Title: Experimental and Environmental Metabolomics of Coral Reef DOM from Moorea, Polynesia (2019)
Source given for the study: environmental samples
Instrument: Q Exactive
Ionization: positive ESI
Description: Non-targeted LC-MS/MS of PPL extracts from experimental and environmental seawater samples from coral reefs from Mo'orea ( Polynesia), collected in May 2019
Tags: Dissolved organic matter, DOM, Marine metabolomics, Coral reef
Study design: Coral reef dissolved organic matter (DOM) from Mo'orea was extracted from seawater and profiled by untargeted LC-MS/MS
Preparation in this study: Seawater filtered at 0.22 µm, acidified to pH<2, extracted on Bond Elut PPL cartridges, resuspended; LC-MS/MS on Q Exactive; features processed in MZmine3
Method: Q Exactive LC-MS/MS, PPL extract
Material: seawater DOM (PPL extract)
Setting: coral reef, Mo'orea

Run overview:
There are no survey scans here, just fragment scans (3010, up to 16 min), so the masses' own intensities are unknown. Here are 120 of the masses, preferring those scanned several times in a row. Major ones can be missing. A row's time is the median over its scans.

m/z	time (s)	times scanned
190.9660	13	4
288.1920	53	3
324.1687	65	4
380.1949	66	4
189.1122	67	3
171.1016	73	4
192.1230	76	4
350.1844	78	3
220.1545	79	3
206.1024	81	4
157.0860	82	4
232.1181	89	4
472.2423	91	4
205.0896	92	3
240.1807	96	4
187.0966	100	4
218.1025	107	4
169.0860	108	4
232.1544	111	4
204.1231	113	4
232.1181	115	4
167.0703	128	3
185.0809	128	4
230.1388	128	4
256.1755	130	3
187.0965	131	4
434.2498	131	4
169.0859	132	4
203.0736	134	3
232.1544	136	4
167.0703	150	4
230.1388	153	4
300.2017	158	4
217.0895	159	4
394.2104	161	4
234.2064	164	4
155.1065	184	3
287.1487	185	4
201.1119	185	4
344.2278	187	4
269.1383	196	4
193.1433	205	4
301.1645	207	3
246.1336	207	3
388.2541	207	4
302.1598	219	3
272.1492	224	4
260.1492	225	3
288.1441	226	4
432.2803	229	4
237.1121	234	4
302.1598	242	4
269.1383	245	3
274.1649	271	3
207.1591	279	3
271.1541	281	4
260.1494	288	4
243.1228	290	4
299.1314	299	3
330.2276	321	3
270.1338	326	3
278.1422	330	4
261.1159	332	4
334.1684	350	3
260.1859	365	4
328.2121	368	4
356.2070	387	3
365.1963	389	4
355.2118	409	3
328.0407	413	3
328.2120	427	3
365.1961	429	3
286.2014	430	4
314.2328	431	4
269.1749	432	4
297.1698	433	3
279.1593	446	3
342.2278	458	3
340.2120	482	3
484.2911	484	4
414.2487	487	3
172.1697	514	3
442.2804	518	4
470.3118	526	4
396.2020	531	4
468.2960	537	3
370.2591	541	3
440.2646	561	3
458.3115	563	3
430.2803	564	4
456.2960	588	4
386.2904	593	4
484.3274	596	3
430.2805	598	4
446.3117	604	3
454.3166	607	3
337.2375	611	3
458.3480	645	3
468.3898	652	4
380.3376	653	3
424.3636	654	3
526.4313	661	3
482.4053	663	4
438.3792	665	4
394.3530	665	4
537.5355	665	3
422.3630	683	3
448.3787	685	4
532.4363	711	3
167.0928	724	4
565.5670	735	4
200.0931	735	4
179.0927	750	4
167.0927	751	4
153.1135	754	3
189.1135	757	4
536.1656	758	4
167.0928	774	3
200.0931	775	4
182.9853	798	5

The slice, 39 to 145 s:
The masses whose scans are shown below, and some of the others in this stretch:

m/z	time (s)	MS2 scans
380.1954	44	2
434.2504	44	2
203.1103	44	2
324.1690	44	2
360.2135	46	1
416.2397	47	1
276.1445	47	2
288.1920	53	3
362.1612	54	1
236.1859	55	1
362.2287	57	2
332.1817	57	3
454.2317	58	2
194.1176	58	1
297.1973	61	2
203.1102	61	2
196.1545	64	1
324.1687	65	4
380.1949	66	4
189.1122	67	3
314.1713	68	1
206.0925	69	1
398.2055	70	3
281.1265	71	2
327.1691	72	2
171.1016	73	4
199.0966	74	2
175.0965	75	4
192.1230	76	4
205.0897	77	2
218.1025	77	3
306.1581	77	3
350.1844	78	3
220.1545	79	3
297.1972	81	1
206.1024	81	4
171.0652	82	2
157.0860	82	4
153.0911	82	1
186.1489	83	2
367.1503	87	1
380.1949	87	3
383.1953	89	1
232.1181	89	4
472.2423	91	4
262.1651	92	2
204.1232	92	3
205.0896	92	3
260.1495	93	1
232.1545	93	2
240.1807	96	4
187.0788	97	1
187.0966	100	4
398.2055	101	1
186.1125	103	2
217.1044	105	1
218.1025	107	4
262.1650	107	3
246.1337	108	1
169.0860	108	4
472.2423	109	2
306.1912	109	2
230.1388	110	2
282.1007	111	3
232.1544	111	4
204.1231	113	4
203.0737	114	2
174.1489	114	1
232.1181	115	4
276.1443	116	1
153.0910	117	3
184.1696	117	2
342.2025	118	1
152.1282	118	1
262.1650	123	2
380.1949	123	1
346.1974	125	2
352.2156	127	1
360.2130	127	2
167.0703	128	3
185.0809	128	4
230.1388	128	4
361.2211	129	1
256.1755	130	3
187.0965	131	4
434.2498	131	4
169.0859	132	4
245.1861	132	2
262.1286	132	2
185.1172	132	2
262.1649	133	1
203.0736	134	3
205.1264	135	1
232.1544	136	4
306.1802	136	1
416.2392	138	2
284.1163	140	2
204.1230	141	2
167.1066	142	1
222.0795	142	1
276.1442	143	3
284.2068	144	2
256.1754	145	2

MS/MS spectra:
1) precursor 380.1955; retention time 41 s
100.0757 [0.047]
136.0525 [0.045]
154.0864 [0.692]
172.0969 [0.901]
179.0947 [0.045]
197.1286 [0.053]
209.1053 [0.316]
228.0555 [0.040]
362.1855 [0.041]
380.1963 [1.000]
By mass alone: 172.0969 C8H14NO3+, 154.0864 C8H12NO2+, 100.0757 C5H10NO+. No confident formula. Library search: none.

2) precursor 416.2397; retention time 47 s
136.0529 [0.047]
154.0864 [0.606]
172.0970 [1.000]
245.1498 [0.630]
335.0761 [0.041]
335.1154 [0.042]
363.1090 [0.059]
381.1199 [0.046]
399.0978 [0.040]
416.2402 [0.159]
By mass alone: 172.0970 C8H14NO3+, 154.0864 C8H12NO2+. Formula candidates: C19H34N3O7+ 0.27. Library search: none.

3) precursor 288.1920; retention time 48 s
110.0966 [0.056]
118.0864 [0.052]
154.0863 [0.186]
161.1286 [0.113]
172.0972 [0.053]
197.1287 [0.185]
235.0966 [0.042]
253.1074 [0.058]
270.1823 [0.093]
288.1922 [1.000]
The ion is C13H26N3O4+.
Peak assignments: 110.0966 C7H12N+; 118.0864 C5H12NO2+; 154.0863 C8H12NO2+; 161.1286 C7H17N2O2+; 172.0972 C8H14NO3+; 197.1287 C10H17N2O2+ (loss of C3H9NO2); 270.1823 C13H24N3O3+ (loss of H2O); 288.1922 C13H26N3O4+ precursor

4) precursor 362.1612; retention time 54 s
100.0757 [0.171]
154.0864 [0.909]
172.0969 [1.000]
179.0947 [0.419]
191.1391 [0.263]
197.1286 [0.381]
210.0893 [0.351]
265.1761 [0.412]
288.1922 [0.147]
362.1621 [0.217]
By mass alone: 172.0969 C8H14NO3+, 154.0864 C8H12NO2+, 100.0757 C5H10NO+. No confident formula. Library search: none.

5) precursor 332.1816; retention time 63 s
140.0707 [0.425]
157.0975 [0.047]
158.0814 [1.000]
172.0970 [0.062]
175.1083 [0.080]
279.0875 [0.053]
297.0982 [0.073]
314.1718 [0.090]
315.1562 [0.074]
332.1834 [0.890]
The ion is C14H26N3O6+.
Peak assignments: 140.0707 C7H10NO2+; 157.0975 C7H13N2O2+; 158.0814 C7H12NO3+; 172.0970 C8H14NO3+; 175.1083 C7H15N2O3+; 314.1718 C14H24N3O5+ (loss of H2O); 315.1562 C14H23N2O6+ (loss of NH3); 332.1834 C14H26N3O6+ precursor

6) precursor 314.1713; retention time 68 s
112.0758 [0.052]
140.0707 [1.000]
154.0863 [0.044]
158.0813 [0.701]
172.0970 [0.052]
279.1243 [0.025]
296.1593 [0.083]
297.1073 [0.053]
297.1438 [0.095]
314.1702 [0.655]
The ion is C14H24N3O5+.
Peak assignments: 112.0758 C6H10NO+; 140.0707 C7H10NO2+; 154.0863 C8H12NO2+; 158.0813 C7H12NO3+; 172.0970 C8H14NO3+; 297.1438 C14H21N2O5+ (loss of NH3); 314.1702 C14H24N3O5+ precursor

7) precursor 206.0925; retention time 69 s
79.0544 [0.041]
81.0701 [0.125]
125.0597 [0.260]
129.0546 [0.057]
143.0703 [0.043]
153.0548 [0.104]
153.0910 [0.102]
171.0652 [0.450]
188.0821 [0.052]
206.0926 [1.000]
Precursor loses H2O to 188.0821. By mass alone: 153.0548 C8H9O3+, 143.0703 C7H11O3+, 129.0546 C6H9O3+, 81.0701 C6H9+, 79.0544 C6H7+. No confident formula. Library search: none.

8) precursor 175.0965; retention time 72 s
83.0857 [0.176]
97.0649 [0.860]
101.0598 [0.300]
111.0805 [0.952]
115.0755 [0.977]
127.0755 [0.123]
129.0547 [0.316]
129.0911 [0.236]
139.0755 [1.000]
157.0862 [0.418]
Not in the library, but it fragments like a known compound (CC=CC(CC(=O)O)CC(=O)O) offset by +2.0157 = +H2. Likely C8H14O4, observed as [M+H]+. The link is tentative.
Peak assignments: 83.0857 C6H11+ (loss of C2H4O4); 97.0649 C6H9O+ (loss of C2H6O3); 111.0805 C7H11O+ (loss of CH2O2 + H2O); 115.0755 C6H11O2+ (loss of C2H4O2); 127.0755 C7H11O2+ (loss of CH4O2); 129.0911 C7H13O2+ (loss of CH2O2); 139.0755 C8H11O2+ (loss of 2 H2O); 157.0862 C8H13O3+ (loss of H2O)

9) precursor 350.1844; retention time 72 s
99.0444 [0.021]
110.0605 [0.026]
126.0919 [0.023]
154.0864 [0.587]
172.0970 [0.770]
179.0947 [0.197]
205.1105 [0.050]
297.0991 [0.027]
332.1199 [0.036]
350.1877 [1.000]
By mass alone: 172.0970 C8H14NO3+, 154.0864 C8H12NO2+. No confident formula. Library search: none.

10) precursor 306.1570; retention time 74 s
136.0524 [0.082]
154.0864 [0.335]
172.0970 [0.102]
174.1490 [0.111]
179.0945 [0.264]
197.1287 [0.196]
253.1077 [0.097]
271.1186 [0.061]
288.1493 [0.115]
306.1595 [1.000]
By mass alone: 174.1490 C9H20NO2+, 172.0970 C8H14NO3+, 154.0864 C8H12NO2+. Formula candidates: C12H25N3O4P+ 0.09. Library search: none.

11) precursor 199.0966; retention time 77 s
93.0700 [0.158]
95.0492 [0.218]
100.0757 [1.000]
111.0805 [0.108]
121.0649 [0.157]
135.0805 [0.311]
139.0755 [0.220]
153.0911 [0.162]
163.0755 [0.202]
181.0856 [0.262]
Likely formula C10H14O4 ([M+H]+, ion C10H15O4+).
Peak assignments: 93.0700 C7H9+; 95.0492 C6H7O+; 111.0805 C7H11O+ (loss of C3H4O3); 121.0649 C8H9O+ (loss of C2H6O3); 139.0755 C8H11O2+ (loss of C2H4O2); 153.0911 C9H13O2+ (loss of CH2O2); 163.0755 C10H11O2+ (loss of 2 H2O); 181.0856 C10H13O3+ (loss of H2O)

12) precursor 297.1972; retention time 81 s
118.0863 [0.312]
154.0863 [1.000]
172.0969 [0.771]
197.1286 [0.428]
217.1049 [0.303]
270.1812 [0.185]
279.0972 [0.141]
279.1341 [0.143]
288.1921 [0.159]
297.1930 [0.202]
By mass alone: 118.0863 C5H12NO2+. No confident formula. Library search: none.

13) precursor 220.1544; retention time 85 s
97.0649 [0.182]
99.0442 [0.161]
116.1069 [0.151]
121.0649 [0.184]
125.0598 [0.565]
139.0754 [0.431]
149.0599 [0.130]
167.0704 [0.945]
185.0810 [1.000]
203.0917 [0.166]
Best ion formula, uncertain: C10H22NO4+.

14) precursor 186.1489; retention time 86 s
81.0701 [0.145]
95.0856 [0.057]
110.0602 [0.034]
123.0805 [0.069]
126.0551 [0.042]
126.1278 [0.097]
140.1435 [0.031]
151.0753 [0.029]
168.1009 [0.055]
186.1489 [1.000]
Likely formula C10H19NO2 ([M+H]+, ion C10H20NO2+).
Peak assignments: 81.0701 C6H9+; 95.0856 C7H11+ (loss of C3H9NO2); 126.1278 C8H16N+ (loss of C2H4O2); 140.1435 C9H18N+ (loss of CH2O2); 186.1489 C10H20NO2+ precursor

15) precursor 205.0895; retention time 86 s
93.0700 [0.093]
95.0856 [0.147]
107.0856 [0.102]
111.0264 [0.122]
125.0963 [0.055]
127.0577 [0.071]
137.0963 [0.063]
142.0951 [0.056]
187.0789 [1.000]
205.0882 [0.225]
The ion is C9H17O3S+.
Peak assignments: 93.0700 C7H9+; 95.0856 C7H11+; 107.0856 C8H11+; 111.0264 C6H7S+; 125.0963 C8H13O+ (loss of CH4O2S); 127.0577 C7H11S+ (loss of C2H6O3); 137.0963 C9H13O+; 187.0789 C9H15O2S+ (loss of H2O); 205.0882 C9H17O3S+ precursor

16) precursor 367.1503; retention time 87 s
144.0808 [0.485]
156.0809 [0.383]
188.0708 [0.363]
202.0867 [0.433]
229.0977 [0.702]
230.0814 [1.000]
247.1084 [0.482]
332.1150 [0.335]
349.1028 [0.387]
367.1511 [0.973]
[M+H]+ of C17H22N2O7; probably 1-beta-D-Glucopyranosyl-L-tryptophan, NC(Cc1cn(C2OC(CO)C(O)C(O)C2O)c2ccccc12)C(=O)O or a near isomer.
Peak assignments: 144.0808 C10H10N+; 156.0809 C11H10N+; 188.0708 C11H10NO2+; 202.0867 C12H12NO2+; 229.0977 C13H13N2O2+; 230.0814 C13H12NO3+; 247.1084 C13H15N2O3+; 367.1511 C17H23N2O7+ precursor

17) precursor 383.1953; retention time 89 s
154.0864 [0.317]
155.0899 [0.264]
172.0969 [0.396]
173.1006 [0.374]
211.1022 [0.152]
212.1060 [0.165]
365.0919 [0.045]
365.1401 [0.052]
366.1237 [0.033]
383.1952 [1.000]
By mass alone: 172.0969 C8H14NO3+, 154.0864 C8H12NO2+. No confident formula. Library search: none.

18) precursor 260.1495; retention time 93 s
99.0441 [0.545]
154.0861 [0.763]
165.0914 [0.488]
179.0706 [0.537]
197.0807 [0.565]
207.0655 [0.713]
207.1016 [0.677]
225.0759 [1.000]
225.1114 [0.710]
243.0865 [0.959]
Best ion formula, uncertain: C12H22NO5+.
Peak assignments: 99.0441 C5H7O2+; 154.0861 C8H12NO2+; 179.0706 C10H11O3+; 197.0807 C10H13O4+; 207.1016 C12H15O3+ (loss of 2 H2O + NH3); 225.1114 C12H17O4+ (loss of H2O + NH3)

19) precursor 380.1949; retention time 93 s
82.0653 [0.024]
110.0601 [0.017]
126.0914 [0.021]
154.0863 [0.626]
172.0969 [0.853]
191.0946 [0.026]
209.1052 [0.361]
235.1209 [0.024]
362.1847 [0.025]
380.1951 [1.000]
By mass alone: 172.0969 C8H14NO3+, 154.0863 C8H12NO2+. Formula candidates: C16H31ClN3O5+ 0.14. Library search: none.

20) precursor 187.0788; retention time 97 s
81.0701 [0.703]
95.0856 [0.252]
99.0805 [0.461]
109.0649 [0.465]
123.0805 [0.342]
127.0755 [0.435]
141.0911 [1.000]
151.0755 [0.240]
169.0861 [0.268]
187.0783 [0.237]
Best ion formula, uncertain: C9H15O2S+.
Peak assignments: 81.0701 C6H9+; 95.0856 C7H11+ (loss of C2H4O2S); 99.0805 C6H11O+ (loss of C3H4OS); 109.0649 C7H9O+ (loss of C2H6OS); 127.0755 C7H11O2+ (loss of C2H4S); 141.0911 C8H13O2+ (loss of CH2S); 151.0755 C9H11O2+; 187.0783 C9H15O2S+ precursor

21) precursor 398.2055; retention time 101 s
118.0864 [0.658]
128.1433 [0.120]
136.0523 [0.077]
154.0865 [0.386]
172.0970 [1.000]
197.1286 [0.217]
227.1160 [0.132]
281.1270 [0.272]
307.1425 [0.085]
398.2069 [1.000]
By mass alone: 172.0970 C8H14NO3+, 154.0865 C8H12NO2+, 128.1433 C8H18N+, 118.0864 C5H12NO2+. No confident formula. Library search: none.

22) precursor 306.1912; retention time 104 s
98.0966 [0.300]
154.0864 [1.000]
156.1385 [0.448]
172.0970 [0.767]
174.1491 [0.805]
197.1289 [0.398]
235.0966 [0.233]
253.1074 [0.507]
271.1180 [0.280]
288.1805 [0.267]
Precursor loses H2O to 288.1805, C5H8O4 to 174.1491. Formula candidates: C14H28NO6+ 0.88. The first would be C14H27NO6 as [M+H]+. If C14H28NO6+: fragments: 288.1805 C14H26NO5+, 174.1491 C9H20NO2+, 172.0970 C8H14NO3+, 156.1385 C9H18NO+, 154.0864 C8H12NO2+, 98.0966 C6H12N+. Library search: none.

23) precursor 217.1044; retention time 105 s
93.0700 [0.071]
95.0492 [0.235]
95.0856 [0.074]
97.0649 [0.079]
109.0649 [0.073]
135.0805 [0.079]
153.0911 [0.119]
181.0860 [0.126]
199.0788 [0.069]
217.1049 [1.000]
By mass alone: 93.0700 C7H9+. No confident formula. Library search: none.

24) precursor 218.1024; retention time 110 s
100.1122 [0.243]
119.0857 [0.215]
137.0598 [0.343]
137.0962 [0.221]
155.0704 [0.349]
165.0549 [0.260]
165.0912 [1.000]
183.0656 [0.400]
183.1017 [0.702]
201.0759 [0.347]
Best ion formula, uncertain: C9H16NO5+.
Peak assignments: 137.0598 C8H9O2+; 155.0704 C8H11O3+ (loss of CH5NO2); 165.0549 C9H9O3+ (loss of 2 H2O + NH3); 183.0656 C9H11O4+ (loss of H2O + NH3); 201.0759 C9H13O5+ (loss of NH3)

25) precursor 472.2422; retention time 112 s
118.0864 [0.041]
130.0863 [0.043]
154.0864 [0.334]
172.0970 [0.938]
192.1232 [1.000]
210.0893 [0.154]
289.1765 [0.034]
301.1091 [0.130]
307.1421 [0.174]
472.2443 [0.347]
By mass alone: 172.0970 C8H14NO3+, 154.0864 C8H12NO2+. No confident formula. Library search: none.

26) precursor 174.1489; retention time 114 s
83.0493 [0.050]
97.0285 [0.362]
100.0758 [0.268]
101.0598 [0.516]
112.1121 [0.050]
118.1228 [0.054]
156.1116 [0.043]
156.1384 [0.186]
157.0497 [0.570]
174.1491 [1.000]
Likely formula C9H19NO2 ([M+H]+, ion C9H20NO2+).
Peak assignments: 83.0493 C5H7O+; 100.0758 C5H10NO+ (loss of C4H10O); 101.0598 C5H9O2+ (loss of C4H11N); 112.1121 C7H14N+ (loss of C2H6O2); 118.1228 C6H16NO+ (loss of C3H4O); 156.1384 C9H18NO+ (loss of H2O); 174.1491 C9H20NO2+ precursor

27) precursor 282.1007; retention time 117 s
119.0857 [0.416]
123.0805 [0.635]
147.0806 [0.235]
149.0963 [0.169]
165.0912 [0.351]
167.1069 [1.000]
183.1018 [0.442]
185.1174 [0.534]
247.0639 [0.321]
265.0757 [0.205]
Likely formula C10H16O6S ([M+NH4]+, ion C10H20NO6S+).
Peak assignments: 119.0857 C9H11+; 147.0806 C10H11O+; 183.1018 C10H15O3+; 185.1174 C10H17O3+ (loss of H3NO3S); 247.0639 C10H15O5S+ (loss of H2O + NH3)

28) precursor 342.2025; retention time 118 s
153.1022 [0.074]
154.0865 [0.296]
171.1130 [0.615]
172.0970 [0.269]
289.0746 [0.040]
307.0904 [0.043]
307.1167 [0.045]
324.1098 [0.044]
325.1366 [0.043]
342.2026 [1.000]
Best ion formula, uncertain: C16H28N3O5+.
Peak assignments: 153.1022 C8H13N2O+; 154.0865 C8H12NO2+; 171.1130 C8H15N2O2+; 172.0970 C8H14NO3+; 342.2026 C16H28N3O5+ precursor

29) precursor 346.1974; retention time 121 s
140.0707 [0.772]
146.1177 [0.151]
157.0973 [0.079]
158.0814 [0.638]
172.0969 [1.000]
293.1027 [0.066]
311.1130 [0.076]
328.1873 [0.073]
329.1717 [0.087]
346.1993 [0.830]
The ion is C15H28N3O6+.
Peak assignments: 140.0707 C7H10NO2+; 146.1177 C7H16NO2+; 157.0973 C7H13N2O2+; 158.0814 C7H12NO3+; 172.0969 C8H14NO3+; 328.1873 C15H26N3O5+ (loss of H2O); 329.1717 C15H25N2O6+ (loss of NH3); 346.1993 C15H28N3O6+ precursor

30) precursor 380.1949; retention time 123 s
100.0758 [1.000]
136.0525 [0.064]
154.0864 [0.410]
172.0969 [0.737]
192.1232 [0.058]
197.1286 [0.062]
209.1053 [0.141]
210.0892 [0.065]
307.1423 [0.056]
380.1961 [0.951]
By mass alone: 172.0969 C8H14NO3+, 154.0864 C8H12NO2+, 100.0758 C5H10NO+. Formula candidates: C16H31ClN3O5+ 0.09. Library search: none.

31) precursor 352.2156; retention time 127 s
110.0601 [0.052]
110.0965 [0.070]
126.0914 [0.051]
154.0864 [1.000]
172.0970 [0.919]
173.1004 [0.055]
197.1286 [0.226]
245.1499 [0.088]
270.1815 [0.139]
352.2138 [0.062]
By mass alone: 126.0914 C7H12NO+, 110.0965 C7H12N+, 110.0601 C6H8NO+. Formula candidates: C16H34NO5S+ 0.14. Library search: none.

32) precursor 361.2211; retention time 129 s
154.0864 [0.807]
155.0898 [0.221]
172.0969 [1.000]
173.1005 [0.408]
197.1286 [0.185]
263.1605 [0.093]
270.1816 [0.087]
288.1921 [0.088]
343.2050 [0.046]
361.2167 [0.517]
By mass alone: 172.0969 C8H14NO3+, 154.0864 C8H12NO2+. No confident formula. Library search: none.

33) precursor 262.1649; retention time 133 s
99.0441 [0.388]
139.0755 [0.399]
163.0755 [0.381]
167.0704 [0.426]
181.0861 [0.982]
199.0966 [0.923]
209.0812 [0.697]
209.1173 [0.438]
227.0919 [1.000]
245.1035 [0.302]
Likely formula C12H20O5 ([M+NH4]+, ion C12H24NO5+). This scan alone may not settle the call.
Peak assignments: 99.0441 C5H7O2+; 139.0755 C8H11O2+; 163.0755 C10H11O2+; 167.0704 C9H11O3+; 181.0861 C10H13O3+; 199.0966 C10H15O4+; 209.1173 C12H17O3+ (loss of 2 H2O + NH3)

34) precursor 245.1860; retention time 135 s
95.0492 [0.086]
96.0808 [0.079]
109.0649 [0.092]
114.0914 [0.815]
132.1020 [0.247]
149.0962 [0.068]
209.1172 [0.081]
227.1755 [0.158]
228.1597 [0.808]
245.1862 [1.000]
Likely N-(6-aminohexanoyl)-6-aminohexanoic acid, NCCCCCC(=O)NCCCCCC(=O)O (C12H24N2O3, [M+H]+). Likely class: Fatty Acyls.
Peak assignments: 95.0492 C6H7O+; 96.0808 C6H10N+; 109.0649 C7H9O+; 114.0914 C6H12NO+ from *C(=O)CCCCCN; 132.1020 C6H14NO2+ from *NCCCCCC(=O)O; 227.1755 C12H23N2O2+ (loss of H2O); 228.1597 C12H22NO3+ (loss of NH3); 245.1862 C12H25N2O3+ precursor
Candidates for C12H24N2O3 [M+H]+, with the chance of each: N-(6-aminohexanoyl)-6-aminohexanoic acid, NCCCCCC(=O)NCCCCCC(=O)O 70%; other 30%

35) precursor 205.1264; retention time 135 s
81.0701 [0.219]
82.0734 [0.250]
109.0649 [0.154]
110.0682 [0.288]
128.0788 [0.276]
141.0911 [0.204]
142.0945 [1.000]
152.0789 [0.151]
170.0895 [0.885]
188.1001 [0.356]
The ion is C9H18NO4+. The selected precursor is its M+1 isotope peak.

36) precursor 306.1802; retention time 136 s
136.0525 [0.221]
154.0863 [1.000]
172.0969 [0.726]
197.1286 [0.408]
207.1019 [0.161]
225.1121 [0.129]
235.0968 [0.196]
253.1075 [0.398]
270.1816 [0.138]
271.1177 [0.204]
By mass alone: 172.0969 C8H14NO3+, 154.0863 C8H12NO2+. No confident formula. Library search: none.

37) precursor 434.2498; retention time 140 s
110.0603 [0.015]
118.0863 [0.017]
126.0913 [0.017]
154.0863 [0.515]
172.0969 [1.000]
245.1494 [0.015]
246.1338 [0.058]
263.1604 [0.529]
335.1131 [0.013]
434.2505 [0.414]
Formula candidates: C19H36N3O8+ 0.62. If C19H36N3O8+: assigned ions: 263.1604 C11H23N2O5+, 246.1338 C11H20NO5+, 172.0969 C8H14NO3+, 154.0863 C8H12NO2+. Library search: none.

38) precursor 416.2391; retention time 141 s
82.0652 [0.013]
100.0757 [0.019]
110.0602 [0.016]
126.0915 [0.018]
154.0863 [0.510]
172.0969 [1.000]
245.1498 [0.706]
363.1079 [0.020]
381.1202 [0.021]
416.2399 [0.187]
Formula candidates: C19H34N3O7+ 0.77. The first would be C19H33N3O7 as [M+H]+. If C19H34N3O7+: fragments: 245.1498 C11H21N2O4+, 172.0969 C8H14NO3+, 154.0863 C8H12NO2+. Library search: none.

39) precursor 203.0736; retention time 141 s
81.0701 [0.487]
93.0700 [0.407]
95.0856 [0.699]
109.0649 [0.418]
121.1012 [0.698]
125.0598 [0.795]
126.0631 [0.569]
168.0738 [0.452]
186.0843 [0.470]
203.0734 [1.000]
The ion is C9H15O3S+. This scan alone may not settle the call.
Peak assignments: 81.0701 C6H9+; 93.0700 C7H9+; 95.0856 C7H11+; 109.0649 C7H9O+ (loss of C2H6O2S); 203.0734 C9H15O3S+ precursor

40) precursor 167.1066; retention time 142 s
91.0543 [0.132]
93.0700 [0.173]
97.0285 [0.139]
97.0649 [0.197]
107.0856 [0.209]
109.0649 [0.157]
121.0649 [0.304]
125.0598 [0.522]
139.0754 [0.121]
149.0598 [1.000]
Likely formula C10H14O2 ([M+H]+, ion C10H15O2+).
Peak assignments: 91.0543 C7H7+ (loss of C3H8O2); 93.0700 C7H9+ (loss of C3H6O2); 97.0285 C5H5O2+ (loss of C5H10); 97.0649 C6H9O+ (loss of C4H6O); 107.0856 C8H11+ (loss of C2H4O2); 109.0649 C7H9O+ (loss of C3H6O); 121.0649 C8H9O+ (loss of C2H6O); 139.0754 C8H11O2+ (loss of C2H4)

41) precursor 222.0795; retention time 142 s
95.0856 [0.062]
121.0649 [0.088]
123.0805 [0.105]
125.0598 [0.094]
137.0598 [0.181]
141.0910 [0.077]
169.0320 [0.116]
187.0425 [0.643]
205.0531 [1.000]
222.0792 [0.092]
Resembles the [M+NH4]+ spectrum of a known compound (CC12CCC(C(S(=O)(=O)O)C1=O)C2(C)C, m/z 250.1108); the precursor differs by -C2H4. That gives C8H12O4S ([M+NH4]+). The link is tentative.
Peak assignments: 95.0856 C7H11+; 187.0425 C8H11O3S+ (loss of H2O + NH3); 205.0531 C8H13O4S+ (loss of NH3); 222.0792 C8H16NO4S+ precursor

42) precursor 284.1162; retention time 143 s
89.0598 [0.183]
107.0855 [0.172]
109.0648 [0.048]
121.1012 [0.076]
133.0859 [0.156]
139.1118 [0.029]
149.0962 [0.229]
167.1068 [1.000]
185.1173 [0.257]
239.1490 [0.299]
Likely formula C10H18O6S ([M+NH4]+, ion C10H22NO6S+). Some main peaks are unassigned, so the spectrum may be mixed.

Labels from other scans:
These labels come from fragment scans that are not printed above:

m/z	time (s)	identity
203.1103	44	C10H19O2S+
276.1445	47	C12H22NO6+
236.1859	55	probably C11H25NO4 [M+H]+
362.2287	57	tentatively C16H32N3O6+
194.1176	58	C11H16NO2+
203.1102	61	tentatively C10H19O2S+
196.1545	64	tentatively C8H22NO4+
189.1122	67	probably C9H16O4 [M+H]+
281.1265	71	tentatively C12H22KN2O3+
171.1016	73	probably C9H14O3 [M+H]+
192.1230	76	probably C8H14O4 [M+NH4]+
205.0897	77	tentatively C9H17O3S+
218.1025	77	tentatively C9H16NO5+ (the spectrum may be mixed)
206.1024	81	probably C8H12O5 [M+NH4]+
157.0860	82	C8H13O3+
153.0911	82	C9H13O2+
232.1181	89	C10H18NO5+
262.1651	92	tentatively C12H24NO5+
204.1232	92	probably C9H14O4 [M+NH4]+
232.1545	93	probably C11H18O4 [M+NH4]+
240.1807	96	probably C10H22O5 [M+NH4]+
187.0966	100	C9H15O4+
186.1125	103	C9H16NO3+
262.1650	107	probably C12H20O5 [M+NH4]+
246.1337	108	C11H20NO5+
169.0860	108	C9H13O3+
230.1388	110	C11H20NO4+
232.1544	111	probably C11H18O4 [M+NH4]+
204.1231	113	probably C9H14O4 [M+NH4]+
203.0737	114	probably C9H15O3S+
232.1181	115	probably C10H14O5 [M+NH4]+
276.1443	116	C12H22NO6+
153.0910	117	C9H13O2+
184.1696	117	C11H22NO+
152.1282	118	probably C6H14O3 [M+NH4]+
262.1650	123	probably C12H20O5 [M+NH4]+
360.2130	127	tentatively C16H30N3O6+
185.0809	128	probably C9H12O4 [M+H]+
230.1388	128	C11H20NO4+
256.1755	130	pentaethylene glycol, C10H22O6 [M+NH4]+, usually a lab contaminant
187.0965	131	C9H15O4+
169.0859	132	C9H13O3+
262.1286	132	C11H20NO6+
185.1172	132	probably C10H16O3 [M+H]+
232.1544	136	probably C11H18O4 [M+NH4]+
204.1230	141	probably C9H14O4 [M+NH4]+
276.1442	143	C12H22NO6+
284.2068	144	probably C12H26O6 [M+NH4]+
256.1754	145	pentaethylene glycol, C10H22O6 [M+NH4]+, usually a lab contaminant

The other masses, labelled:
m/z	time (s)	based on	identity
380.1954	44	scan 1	unassigned
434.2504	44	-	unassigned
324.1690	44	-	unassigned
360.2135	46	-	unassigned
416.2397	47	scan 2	unassigned
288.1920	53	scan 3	C13H26N3O4+
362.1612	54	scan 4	unassigned
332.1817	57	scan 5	C14H26N3O6+
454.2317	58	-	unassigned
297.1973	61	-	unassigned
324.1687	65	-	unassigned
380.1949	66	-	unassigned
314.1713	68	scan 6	C14H24N3O5+
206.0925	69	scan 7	unassigned
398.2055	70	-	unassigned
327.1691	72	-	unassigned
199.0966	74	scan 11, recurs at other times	probably C10H14O4 [M+H]+ (perhaps background, or a peak's tail)
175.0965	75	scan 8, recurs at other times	probably C8H14O4 [M+H]+ (perhaps background, or a peak's tail)
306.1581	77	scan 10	unassigned
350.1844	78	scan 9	unassigned
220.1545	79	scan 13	tentatively C10H22NO4+
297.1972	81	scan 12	unassigned
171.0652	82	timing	probably [M+H-H2O]+ of the molecule that gives 206.1024 (C8H12O5)
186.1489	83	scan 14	probably C10H19NO2 [M+H]+
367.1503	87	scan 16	likely 1-beta-D-Glucopyranosyl-L-tryptophan or an isomer, C17H22N2O7 [M+H]+
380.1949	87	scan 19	unassigned
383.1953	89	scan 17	unassigned
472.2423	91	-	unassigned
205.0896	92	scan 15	C9H17O3S+
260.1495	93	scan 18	tentatively C12H22NO5+
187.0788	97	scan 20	tentatively C9H15O2S+
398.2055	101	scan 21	unassigned
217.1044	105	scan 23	unassigned
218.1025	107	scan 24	tentatively C9H16NO5+
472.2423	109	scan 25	unassigned
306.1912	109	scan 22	unassigned
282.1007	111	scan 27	probably C10H16O6S [M+NH4]+
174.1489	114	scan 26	probably C9H19NO2 [M+H]+
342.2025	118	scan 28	tentatively C16H28N3O5+
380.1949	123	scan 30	unassigned
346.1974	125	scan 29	C15H28N3O6+
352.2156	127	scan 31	unassigned
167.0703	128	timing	probably [M+H-H2O]+ of the molecule that gives 185.0809 (C9H12O4)
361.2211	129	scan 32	unassigned
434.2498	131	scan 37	unassigned
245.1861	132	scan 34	likely N-(6-aminohexanoyl)-6-aminohexanoic acid, C12H24N2O3 [M+H]+, usually a lab contaminant
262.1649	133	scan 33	probably C12H20O5 [M+NH4]+
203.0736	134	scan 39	probably C9H15O3S+
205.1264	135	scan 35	perhaps an isotope peak of C9H18NO4+
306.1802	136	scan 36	unassigned
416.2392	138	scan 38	unassigned
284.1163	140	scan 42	probably C10H18O6S [M+NH4]+ (the spectrum may be mixed)
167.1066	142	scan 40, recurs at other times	probably C10H14O2 [M+H]+ (perhaps background, or a peak's tail)
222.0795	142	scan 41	probably C8H12O4S [M+NH4]+

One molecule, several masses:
- At 81 s, 2 masses probably come from one molecule, C8H12O5: 206.1024 [M+NH4]+ and 171.0652 [M+H-H2O]+.
- At 128 s, 2 masses probably come from one molecule, C9H12O4: 185.0809 [M+H]+ and 167.0703 [M+H-H2O]+.